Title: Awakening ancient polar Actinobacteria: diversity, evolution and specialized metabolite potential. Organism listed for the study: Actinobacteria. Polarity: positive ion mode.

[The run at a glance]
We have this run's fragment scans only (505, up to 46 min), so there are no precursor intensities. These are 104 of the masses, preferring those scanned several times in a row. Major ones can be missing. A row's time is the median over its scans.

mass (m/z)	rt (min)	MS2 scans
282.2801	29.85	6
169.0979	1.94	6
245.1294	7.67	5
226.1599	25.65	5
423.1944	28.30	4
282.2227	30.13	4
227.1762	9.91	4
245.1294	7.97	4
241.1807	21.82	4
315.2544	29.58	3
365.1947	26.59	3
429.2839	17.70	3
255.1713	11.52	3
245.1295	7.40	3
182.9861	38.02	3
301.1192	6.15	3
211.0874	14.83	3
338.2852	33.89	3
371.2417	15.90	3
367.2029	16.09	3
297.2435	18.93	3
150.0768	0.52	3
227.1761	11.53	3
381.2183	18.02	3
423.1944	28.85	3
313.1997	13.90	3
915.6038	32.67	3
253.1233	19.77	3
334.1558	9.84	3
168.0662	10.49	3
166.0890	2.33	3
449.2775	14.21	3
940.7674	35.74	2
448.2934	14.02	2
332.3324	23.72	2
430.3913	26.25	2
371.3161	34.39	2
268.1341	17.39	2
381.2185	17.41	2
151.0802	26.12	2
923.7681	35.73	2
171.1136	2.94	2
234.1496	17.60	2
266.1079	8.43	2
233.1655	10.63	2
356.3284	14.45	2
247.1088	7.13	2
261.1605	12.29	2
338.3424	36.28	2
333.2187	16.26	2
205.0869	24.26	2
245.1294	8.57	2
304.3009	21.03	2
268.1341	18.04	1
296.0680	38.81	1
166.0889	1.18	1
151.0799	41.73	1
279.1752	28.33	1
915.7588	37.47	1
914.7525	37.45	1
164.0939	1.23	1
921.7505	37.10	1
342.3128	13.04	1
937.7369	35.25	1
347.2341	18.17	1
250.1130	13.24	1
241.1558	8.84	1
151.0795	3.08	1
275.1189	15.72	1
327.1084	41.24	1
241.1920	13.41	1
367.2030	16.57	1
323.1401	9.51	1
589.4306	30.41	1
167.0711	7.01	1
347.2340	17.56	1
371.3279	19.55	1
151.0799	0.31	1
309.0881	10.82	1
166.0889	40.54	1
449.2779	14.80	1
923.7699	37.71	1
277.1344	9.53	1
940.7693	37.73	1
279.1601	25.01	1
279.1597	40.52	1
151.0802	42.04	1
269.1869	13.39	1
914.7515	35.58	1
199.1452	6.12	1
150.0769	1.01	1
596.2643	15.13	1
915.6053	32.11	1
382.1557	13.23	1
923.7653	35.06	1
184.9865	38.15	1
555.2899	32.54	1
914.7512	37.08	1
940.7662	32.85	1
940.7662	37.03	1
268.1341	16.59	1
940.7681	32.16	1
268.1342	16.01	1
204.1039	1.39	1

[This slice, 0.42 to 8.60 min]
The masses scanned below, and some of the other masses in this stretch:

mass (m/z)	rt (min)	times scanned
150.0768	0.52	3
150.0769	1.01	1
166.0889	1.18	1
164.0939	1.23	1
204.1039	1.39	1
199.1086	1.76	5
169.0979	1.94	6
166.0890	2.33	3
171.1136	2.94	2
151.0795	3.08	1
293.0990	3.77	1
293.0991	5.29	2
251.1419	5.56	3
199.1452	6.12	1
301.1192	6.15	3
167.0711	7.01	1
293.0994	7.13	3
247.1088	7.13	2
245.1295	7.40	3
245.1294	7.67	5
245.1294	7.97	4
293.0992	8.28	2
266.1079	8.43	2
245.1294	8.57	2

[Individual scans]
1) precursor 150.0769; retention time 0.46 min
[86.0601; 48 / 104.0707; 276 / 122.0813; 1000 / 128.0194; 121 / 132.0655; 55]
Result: The ion is C5H12NO4+. (p = 0.98).
Fragment ions:
86.0601: C4H8NO+ (CH2O2 + H2O lost)
104.0707: C4H10NO2+ (CH2O2 lost)
122.0813: C4H12NO3+ (CO lost)
132.0655: C5H10NO3+ (H2O lost)
Chance of each structure for C5H11NO4 [M+H]+:
N-(2,3,4-trihydroxybutyl)formamide, O=CNCC(O)C(O)CO, p=0.09
O=CON(CCO)CCO (in silico), p=0.04
N-[1,3-dihydroxy-2-(hydroxymethyl)propan-2-yl]formamide, O=CNC(CO)(CO)CO, p=0.03
none of these, p=0.84

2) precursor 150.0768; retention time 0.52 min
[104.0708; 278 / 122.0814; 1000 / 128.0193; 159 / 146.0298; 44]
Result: The ion is C5H12NO4+. (p = 0.98).
Fragment ions:
104.0708: C4H10NO2+ (CH2O2 lost)
122.0814: C4H12NO3+ (CO lost)
Chance of each structure for C5H11NO4 [M+H]+:
N-(2,3,4-trihydroxybutyl)formamide, O=CNCC(O)C(O)CO, p=0.09
O=CON(CCO)CCO (in silico), p=0.04
N-[1,3-dihydroxy-2-(hydroxymethyl)propan-2-yl]formamide, O=CNC(CO)(CO)CO, p=0.03
none of these, p=0.84

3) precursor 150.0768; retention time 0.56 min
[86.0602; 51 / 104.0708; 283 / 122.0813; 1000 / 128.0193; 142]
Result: The ion is C5H12NO4+. (p = 0.98).
Fragment ions:
86.0602: C4H8NO+ (CH2O2 + H2O lost)
104.0708: C4H10NO2+ (CH2O2 lost)
122.0813: C4H12NO3+ (CO lost)
Chance of each structure for C5H11NO4 [M+H]+:
N-(2,3,4-trihydroxybutyl)formamide, O=CNCC(O)C(O)CO, p=0.09
O=CON(CCO)CCO (in silico), p=0.04
N-[1,3-dihydroxy-2-(hydroxymethyl)propan-2-yl]formamide, O=CNC(CO)(CO)CO, p=0.03
none of these, p=0.84

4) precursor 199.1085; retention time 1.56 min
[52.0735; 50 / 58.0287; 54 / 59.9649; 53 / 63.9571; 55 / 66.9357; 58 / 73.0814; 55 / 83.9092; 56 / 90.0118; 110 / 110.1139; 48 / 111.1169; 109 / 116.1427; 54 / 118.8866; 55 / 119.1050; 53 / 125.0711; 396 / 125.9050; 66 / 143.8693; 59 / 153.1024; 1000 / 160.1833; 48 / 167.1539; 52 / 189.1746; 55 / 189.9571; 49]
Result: Ion C9H15N2O3+, likely [M+H]+ of C9H14N2O3; structure open. (p = 0.98).
Fragment ions:
58.0287: C2H4NO+
111.1169: C8H15+ (CN2O3 lost)
125.0711: C6H9N2O+ (C3H6O2 lost)
153.1024: C8H13N2O+ (CH2O2 lost)

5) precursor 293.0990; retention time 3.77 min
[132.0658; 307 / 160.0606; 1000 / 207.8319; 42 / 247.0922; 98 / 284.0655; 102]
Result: Tentative composition C10H17N2O8+. The call may need more than this one scan. (p = 0.66).
Fragment ions:
132.0658: C5H10NO3+
160.0606: C6H10NO4+
247.0922: C9H15N2O6+ (CH2O2 lost)
Chance of each structure for C10H16N2O8 [M+H]+:
EDTA, O=C(O)CN(CCN(CC(=O)O)CC(=O)O)CC(=O)O, p=0.48
none of these, p=0.52

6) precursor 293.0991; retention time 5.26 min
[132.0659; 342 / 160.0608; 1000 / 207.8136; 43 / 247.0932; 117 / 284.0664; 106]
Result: Tentative composition C10H17N2O8+. The call may need more than this one scan. (p = 0.67).
Fragment ions:
132.0659: C5H10NO3+
160.0608: C6H10NO4+
247.0932: C9H15N2O6+ (CH2O2 lost)
Chance of each structure for C10H16N2O8 [M+H]+:
EDTA, O=C(O)CN(CCN(CC(=O)O)CC(=O)O)CC(=O)O, p=0.48
none of these, p=0.52

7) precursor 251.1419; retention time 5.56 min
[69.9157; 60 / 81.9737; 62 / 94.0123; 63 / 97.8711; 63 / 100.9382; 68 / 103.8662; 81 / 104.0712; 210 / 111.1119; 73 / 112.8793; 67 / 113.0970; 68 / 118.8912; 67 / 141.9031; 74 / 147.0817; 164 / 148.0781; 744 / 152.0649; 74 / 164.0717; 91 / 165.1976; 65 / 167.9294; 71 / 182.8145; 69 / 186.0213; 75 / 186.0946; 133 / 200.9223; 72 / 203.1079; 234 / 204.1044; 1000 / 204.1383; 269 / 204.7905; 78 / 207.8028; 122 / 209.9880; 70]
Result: Low-mass fragments fit 113.0970 C7H13O+, 104.0712 C4H10NO2+. Formula: undetermined. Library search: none.

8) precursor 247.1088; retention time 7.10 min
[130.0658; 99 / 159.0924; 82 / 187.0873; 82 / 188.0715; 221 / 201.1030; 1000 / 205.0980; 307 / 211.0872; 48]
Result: Neutral formula C13H14N2O3 ([M+H]+); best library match N-Acetyltryptophan, SMILES CC(=O)NC(Cc1c[nH]c2ccccc12)C(=O)O.
Fragment ions:
130.0658: C9H8N+ indolylmethyl (quinolinium)
159.0924: C10H11N2+ tryptophan immonium
187.0873: C11H11N2O+ (C2H4O2 lost)
188.0715: C11H10NO2+ (piece *C(Cc1c[nH]c2ccccc12)C(=O)O)
201.1030: C12H13N2O+ (CH2O2 lost)
205.0980: C11H13N2O2+ (C2H2O lost)
211.0872: C13H11N2O+ (2 H2O lost)

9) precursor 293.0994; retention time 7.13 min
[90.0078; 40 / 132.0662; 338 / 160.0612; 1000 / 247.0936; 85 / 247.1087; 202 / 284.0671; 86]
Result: Tentative composition C10H17N2O8+. The call may need more than this one scan. (p = 0.56).
Fragment ions:
132.0662: C5H10NO3+
160.0612: C6H10NO4+
247.0936: C9H15N2O6+ (CH2O2 lost)
Chance of each structure for C10H16N2O8 [M+H]+:
EDTA, O=C(O)CN(CCN(CC(=O)O)CC(=O)O)CC(=O)O, p=0.42
none of these, p=0.58

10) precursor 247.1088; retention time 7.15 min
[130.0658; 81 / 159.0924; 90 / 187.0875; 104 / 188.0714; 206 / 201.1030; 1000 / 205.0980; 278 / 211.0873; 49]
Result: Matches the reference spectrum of N-Acetyltryptophan. Formula C13H14N2O3, ion [M+H]+, structure CC(=O)NC(Cc1c[nH]c2ccccc12)C(=O)O.
Fragment ions:
130.0658: C9H8N+ indolylmethyl (quinolinium)
159.0924: C10H11N2+ tryptophan immonium
187.0875: C11H11N2O+ (C2H4O2 lost)
188.0714: C11H10NO2+ (piece *C(Cc1c[nH]c2ccccc12)C(=O)O)
201.1030: C12H13N2O+ (CH2O2 lost)
205.0980: C11H13N2O2+ (C2H2O lost)
211.0873: C13H11N2O+ (2 H2O lost)

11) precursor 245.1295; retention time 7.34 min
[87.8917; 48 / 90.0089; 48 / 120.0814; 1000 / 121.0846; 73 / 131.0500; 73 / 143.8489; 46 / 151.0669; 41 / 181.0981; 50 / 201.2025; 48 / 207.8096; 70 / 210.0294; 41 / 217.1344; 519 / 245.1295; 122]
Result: cyclo(L-Phe-D-Pro), O=C1NC(Cc2ccccc2)C(=O)N2CCCC12 or a close isomer (C14H16N2O2, [M+H]+). (p = 0.92).
Fragment ions:
120.0814: C8H10N+
131.0500: C9H7O+
181.0981: C9H13N2O2+ (C5H4 lost)
217.1344: C13H17N2O+ (CO lost)
245.1295: precursor

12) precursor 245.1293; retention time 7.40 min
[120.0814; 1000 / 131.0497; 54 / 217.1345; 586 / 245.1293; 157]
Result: The ion is C14H17N2O2+. (p = 1.00).
Fragment ions:
120.0814: C8H10N+
131.0497: C9H7O+
217.1345: C13H17N2O+ (CO lost)
245.1293: precursor

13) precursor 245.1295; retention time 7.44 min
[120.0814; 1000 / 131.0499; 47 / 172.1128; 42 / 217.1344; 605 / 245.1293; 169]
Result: cyclo(L-Phe-D-Pro), O=C1NC(Cc2ccccc2)C(=O)N2CCCC12 or a close isomer (C14H16N2O2, [M+H]+). (p = 0.96).
Fragment ions:
120.0814: C8H10N+
131.0499: C9H7O+
172.1128: C12H14N+ (C2H3NO2 lost)
217.1344: C13H17N2O+ (CO lost)
245.1293: precursor

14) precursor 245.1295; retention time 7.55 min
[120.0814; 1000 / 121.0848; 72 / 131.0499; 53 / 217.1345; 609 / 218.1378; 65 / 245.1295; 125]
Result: cyclo(L-Phe-D-Pro), O=C1NC(Cc2ccccc2)C(=O)N2CCCC12 or a close isomer (C14H16N2O2, [M+H]+). (p = 0.96). Class: Carboxylic acids and derivatives.
Fragment ions:
120.0814: C8H10N+
131.0499: C9H7O+
217.1345: C13H17N2O+ (CO lost)
245.1295: precursor

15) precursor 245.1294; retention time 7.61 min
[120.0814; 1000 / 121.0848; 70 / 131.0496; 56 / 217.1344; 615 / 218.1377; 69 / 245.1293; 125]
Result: cyclo(L-Phe-D-Pro), O=C1NC(Cc2ccccc2)C(=O)N2CCCC12 or a close isomer (C14H16N2O2, [M+H]+). (p = 0.96).
Fragment ions:
120.0814: C8H10N+
131.0496: C9H7O+
217.1344: C13H17N2O+ (CO lost)
245.1293: precursor

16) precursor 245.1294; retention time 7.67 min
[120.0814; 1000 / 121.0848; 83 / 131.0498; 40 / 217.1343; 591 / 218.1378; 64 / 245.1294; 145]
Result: The ion is C14H17N2O2+. (p = 1.00).
Fragment ions:
120.0814: C8H10N+
131.0498: C9H7O+
217.1343: C13H17N2O+ (CO lost)
245.1294: precursor

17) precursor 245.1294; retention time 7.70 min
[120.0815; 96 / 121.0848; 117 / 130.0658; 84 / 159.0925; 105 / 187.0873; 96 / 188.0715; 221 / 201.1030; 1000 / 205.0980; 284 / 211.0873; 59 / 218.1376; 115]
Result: The ion is C14H17N2O2+. (p = 0.99).
Fragment ions:
120.0815: C8H10N+
130.0658: C9H8N+
159.0925: C10H11N2+ (C4H6O2 lost)
187.0873: C11H11N2O+ (C3H6O lost)
188.0715: C11H10NO2+ (C3H7N lost)
201.1030: C12H13N2O+ (C2H4O lost)
205.0980: C11H13N2O2+ (C3H4 lost)
211.0873: C13H11N2O+

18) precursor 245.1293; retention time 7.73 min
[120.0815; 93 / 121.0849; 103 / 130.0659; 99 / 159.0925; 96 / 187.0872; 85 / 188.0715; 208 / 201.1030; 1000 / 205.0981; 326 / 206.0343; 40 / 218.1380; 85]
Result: The ion is C14H17N2O2+. (p = 0.99).
Fragment ions:
120.0815: C8H10N+
130.0659: C9H8N+
159.0925: C10H11N2+ (C4H6O2 lost)
187.0872: C11H11N2O+ (C3H6O lost)
188.0715: C11H10NO2+ (C3H7N lost)
201.1030: C12H13N2O+ (C2H4O lost)
205.0981: C11H13N2O2+ (C3H4 lost)

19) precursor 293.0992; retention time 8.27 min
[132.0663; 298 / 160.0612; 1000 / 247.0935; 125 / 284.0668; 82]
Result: Tentative composition C10H17N2O8+. The call may need more than this one scan. (p = 0.65).
Fragment ions:
132.0663: C5H10NO3+
160.0612: C6H10NO4+
247.0935: C9H15N2O6+ (CH2O2 lost)
Chance of each structure for C10H16N2O8 [M+H]+:
EDTA, O=C(O)CN(CCN(CC(=O)O)CC(=O)O)CC(=O)O, p=0.48
none of these, p=0.52

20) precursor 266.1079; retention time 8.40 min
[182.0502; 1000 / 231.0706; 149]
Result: Likely CSc1nc(NCC=C(C)CO)c2[nH]cnc2n1 (C11H15N5OS, [M+H]+). A better scan would help confirm this. (p = 0.75).
Fragment ions:
182.0502: C6H8N5S+ (piece *Nc1nc(SC)nc2nc[nH]c12)
231.0706: C11H11N4S+ (H2O + NH3 lost)
Chance of each structure for C11H15N5OS [M+H]+:
CSc1nc(NCC=C(C)CO)c2[nH]cnc2n1, p=0.75
none of these, p=0.25

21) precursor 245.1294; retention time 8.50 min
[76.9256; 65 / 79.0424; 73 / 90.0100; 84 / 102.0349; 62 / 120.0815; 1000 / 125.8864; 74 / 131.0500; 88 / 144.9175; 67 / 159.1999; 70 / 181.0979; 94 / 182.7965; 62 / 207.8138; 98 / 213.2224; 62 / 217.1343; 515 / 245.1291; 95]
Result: cyclo(L-Phe-D-Pro), O=C1NC(Cc2ccccc2)C(=O)N2CCCC12 or a close isomer (C14H16N2O2, [M+H]+). (p = 0.91).
Fragment ions:
102.0349: C7H4N+
120.0815: C8H10N+
131.0500: C9H7O+
181.0979: C9H13N2O2+ (C5H4 lost)
217.1343: C13H17N2O+ (CO lost)
245.1291: precursor

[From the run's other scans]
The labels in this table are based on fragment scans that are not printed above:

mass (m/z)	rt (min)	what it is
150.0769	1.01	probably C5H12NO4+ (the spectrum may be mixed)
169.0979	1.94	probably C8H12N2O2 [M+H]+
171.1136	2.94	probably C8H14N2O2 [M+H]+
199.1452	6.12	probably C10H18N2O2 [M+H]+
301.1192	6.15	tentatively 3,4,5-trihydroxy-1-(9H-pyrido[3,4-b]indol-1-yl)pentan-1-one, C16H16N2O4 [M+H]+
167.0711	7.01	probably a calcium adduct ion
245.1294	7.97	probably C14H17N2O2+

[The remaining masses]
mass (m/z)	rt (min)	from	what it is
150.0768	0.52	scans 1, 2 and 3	C5H12NO4+
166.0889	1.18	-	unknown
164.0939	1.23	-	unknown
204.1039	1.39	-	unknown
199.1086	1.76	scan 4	probably C9H14N2O3 [M+H]+
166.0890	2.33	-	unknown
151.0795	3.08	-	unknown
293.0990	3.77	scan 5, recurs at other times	tentatively C10H17N2O8+ (perhaps background, or a peak's tail)
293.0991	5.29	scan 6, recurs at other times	tentatively C10H17N2O8+ (perhaps background, or a peak's tail)
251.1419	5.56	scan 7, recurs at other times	unknown (perhaps background, or a peak's tail)
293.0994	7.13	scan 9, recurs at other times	tentatively C10H17N2O8+ (perhaps background, or a peak's tail)
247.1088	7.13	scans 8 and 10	putatively N-Acetyltryptophan, C13H14N2O3 [M+H]+
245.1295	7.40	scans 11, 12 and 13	cyclo(L-Phe-D-Pro) or an isomer, C14H16N2O2 [M+H]+
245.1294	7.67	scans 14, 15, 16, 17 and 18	cyclo(L-Phe-D-Pro) or an isomer, C14H16N2O2 [M+H]+
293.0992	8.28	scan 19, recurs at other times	tentatively C10H17N2O8+ (perhaps background, or a peak's tail)
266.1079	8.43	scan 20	likely CSc1nc(NCC=C(C)CO)c2[nH]cnc2n1, C11H15N5OS [M+H]+
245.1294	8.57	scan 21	cyclo(L-Phe-D-Pro) or an isomer, C14H16N2O2 [M+H]+